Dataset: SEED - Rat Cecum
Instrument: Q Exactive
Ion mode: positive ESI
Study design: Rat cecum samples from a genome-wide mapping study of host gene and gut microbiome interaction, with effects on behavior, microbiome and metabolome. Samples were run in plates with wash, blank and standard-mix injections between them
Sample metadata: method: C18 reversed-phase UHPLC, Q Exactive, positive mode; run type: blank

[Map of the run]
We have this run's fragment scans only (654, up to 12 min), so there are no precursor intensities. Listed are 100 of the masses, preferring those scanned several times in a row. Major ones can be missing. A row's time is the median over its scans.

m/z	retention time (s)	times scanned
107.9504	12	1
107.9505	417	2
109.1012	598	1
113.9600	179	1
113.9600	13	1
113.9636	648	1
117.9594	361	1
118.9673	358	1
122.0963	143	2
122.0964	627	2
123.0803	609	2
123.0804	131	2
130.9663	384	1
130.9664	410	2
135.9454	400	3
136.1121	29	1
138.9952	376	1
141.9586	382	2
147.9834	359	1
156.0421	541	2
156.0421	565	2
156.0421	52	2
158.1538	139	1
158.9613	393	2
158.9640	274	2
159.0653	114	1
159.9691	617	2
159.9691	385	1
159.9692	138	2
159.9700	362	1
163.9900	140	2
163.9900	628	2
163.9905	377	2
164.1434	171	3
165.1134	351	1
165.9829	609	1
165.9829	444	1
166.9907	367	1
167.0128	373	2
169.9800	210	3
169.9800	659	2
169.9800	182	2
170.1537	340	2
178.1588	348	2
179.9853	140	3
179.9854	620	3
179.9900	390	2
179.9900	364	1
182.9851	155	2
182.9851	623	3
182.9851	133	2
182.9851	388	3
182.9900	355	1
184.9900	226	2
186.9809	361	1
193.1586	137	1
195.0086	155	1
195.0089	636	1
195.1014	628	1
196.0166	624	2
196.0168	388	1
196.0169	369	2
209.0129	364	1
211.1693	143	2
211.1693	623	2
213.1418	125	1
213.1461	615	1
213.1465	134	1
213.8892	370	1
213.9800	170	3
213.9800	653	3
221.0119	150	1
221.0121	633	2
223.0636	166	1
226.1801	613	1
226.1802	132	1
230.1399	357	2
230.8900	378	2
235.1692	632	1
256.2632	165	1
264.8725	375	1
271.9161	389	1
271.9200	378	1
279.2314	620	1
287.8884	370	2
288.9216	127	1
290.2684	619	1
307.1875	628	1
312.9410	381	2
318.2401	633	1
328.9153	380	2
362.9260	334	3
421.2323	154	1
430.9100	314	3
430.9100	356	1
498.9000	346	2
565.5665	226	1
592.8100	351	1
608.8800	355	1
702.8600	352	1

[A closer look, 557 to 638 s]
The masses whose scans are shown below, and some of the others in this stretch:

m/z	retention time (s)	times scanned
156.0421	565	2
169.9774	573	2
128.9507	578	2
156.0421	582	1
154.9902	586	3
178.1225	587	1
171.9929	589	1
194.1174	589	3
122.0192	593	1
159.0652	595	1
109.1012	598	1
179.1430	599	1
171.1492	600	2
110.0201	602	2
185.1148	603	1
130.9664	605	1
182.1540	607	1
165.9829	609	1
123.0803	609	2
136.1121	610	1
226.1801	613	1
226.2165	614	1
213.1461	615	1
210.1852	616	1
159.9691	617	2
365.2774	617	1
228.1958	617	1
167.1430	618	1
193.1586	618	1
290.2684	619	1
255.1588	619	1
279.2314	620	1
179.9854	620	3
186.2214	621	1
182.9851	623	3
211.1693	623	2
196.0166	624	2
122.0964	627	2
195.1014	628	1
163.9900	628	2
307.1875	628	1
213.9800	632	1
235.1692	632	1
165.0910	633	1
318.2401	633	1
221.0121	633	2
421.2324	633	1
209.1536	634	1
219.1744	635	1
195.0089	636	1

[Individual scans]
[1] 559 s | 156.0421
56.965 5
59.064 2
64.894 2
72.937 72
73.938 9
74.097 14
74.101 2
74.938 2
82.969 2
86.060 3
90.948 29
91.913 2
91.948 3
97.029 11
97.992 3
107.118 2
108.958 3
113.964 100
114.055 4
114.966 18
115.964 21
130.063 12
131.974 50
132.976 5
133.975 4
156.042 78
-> No formula scored well. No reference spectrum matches.

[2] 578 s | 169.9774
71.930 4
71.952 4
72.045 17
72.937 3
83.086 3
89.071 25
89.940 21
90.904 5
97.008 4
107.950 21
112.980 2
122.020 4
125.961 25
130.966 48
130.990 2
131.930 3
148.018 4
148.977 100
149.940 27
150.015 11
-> Reads as inorganic or metal-containing ion.

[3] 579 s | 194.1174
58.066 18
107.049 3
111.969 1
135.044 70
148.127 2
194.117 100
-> [M]+ of C11H16NO2; a weak lead is (4-carboxyphenyl)methyl-trimethylazanium, C[N+](C)(C)Cc1ccc(C(=O)O)cc1 or something close to it.
Assigned peaks: 58.066: C3H8N+ loss of C8H8O2 | 107.049: C7H7O+ loss of C4H9NO | 135.044: C8H7O2+ loss of C3H9N | 194.117: C11H16NO2+ (precursor)
Ranked candidates for C11H16NO2 [M]+: (4-carboxyphenyl)methyl-trimethylazanium, C[N+](C)(C)Cc1ccc(C(=O)O)cc1 44% | (3-carboxyphenyl)methyl-trimethylazanium, C[N+](C)(C)Cc1cccc(C(=O)O)c1 6% | other 50%

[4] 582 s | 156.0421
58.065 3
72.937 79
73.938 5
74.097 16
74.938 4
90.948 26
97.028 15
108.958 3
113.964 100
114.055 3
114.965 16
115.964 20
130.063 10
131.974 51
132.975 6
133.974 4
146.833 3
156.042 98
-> No formula scored well. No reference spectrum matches.

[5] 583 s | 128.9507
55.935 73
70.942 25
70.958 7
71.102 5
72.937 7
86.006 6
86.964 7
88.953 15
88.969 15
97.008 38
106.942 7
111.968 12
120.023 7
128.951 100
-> Reads as inorganic or metal-containing ion.

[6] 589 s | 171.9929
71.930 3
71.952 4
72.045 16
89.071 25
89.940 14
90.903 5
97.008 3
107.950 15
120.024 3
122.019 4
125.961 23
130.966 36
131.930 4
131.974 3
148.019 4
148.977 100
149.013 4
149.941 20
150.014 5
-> Reads as inorganic or metal-containing ion.

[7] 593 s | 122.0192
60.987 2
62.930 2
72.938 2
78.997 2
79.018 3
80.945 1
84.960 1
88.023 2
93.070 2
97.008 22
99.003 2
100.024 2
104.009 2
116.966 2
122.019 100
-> Neutral losses: H2O to 104.009. No formula scored well. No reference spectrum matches.

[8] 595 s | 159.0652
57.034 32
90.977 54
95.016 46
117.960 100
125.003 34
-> Best ion formula, uncertain: C7H11O4+.

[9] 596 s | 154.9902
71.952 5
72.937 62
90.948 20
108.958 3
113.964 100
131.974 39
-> Reads as inorganic or metal-containing ion.

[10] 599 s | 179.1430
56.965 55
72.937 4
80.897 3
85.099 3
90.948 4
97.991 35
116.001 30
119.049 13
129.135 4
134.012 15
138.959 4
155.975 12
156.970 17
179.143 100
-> Best ion formula, uncertain: C12H19O+. This spectrum alone may not be enough to confirm it. Much of the strong signal is not assigned to this ion.

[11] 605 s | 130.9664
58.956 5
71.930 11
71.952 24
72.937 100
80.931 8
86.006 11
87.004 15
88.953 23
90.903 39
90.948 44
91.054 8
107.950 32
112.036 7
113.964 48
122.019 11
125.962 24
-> Reads as inorganic or metal-containing ion.

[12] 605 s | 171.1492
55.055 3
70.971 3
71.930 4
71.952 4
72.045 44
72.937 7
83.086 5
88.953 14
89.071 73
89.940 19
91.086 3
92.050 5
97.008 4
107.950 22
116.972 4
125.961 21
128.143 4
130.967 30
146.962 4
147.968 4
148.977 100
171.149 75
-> Best ion formula, uncertain: C9H19N2O+.

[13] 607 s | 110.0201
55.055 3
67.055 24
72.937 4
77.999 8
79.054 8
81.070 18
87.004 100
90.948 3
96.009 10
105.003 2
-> No formula scored well. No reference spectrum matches.

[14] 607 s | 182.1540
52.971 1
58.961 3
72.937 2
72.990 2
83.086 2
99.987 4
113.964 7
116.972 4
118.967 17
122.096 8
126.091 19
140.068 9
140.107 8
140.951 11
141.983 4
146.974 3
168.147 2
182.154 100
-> Composition C11H20NO+; not identified further. This scan alone may not settle the call.

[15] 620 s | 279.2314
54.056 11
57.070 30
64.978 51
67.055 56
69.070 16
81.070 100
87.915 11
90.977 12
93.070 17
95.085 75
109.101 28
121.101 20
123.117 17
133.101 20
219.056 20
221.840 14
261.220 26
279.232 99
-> A weak lead: FA 18:2;O, C18H32O3, [M+H-H2O]+.
Assigned peaks: 57.070: C4H9+ | 67.055: C5H7+ | 69.070: C5H9+ | 81.070: C6H9+ loss of C12H22O2 | 93.070: C7H9+ loss of C11H22O2 | 95.085: C7H11+ loss of C11H20O2 | 109.101: C8H13+ loss of C10H18O2 | 121.101: C9H13+ loss of C9H18O2 | 123.117: C9H15+ loss of C9H16O2 | 133.101: C10H13+ loss of C8H18O2 | 261.220: C18H29O+ loss of H2O | 279.232: C18H31O2+ (precursor)

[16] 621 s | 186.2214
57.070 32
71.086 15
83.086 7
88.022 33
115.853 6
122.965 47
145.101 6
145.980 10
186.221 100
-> Composition C12H28N+; not identified further.

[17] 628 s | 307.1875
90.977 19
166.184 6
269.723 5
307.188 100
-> Best ion formula, uncertain: C16H28NaO4+. Another ion of the same compound would help confirm this.

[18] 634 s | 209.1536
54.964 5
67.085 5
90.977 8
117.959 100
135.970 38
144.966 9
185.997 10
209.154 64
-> Best ion formula, uncertain: C13H21O2+. This spectrum alone may not be enough to confirm it. Much of the strong signal is not assigned to this ion.

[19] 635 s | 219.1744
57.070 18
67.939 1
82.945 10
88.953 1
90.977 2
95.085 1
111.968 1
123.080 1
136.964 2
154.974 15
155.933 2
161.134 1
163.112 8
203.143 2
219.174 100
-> Best ion formula, uncertain: C15H23O+.

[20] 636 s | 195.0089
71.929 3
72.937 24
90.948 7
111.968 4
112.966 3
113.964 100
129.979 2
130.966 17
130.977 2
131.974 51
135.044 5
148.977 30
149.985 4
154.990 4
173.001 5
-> Reads as inorganic or metal-containing ion.

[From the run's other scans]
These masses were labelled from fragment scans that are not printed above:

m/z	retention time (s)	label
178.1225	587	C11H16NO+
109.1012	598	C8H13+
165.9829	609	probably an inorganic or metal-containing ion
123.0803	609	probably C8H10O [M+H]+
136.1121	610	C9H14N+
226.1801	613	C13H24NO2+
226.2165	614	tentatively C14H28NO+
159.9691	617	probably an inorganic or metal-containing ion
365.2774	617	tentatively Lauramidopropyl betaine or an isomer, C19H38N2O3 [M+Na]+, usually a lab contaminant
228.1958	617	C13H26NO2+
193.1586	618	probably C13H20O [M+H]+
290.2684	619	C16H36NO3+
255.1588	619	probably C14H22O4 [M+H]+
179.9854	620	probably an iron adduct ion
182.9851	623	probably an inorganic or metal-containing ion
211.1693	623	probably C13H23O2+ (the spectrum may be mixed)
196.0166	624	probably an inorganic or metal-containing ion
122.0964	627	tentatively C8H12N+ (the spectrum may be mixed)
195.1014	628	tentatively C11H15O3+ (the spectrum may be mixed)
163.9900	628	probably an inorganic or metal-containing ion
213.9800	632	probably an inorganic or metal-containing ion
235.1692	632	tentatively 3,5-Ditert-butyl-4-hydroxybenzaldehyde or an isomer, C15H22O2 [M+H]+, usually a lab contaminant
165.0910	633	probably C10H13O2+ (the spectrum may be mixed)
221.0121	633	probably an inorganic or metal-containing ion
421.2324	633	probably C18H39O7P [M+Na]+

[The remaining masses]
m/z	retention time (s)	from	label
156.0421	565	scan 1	unknown
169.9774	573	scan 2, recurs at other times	probably an inorganic or metal-containing ion (perhaps background, or a peak's tail)
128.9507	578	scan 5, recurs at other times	probably an inorganic or metal-containing ion (perhaps background, or a peak's tail)
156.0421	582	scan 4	unknown
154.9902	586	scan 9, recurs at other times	probably an inorganic or metal-containing ion (perhaps background, or a peak's tail)
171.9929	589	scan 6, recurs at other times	probably an inorganic or metal-containing ion (perhaps background, or a peak's tail)
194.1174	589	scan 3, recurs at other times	tentatively (4-carboxyphenyl)methyl-trimethylazanium or an isomer, C11H16NO2 [M]+, usually a lab contaminant (perhaps background, or a peak's tail)
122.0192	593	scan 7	unknown
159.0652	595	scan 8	tentatively C7H11O4+
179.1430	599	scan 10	tentatively C12H19O+ (the spectrum may be mixed)
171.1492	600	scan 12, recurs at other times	tentatively C9H19N2O+ (perhaps background, or a peak's tail)
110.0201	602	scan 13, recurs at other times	unknown (perhaps background, or a peak's tail)
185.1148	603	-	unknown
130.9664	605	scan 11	probably an inorganic or metal-containing ion
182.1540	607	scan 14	probably C11H20NO+
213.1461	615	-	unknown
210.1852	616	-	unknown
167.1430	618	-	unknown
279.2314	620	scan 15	tentatively FA 18:2;O, C18H32O3 [M+H-H2O]+
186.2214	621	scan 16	probably C12H28N+
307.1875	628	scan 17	tentatively C16H28NaO4+
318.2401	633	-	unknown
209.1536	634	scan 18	tentatively C13H21O2+ (the spectrum may be mixed)
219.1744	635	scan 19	tentatively C15H23O+
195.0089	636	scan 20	probably an inorganic or metal-containing ion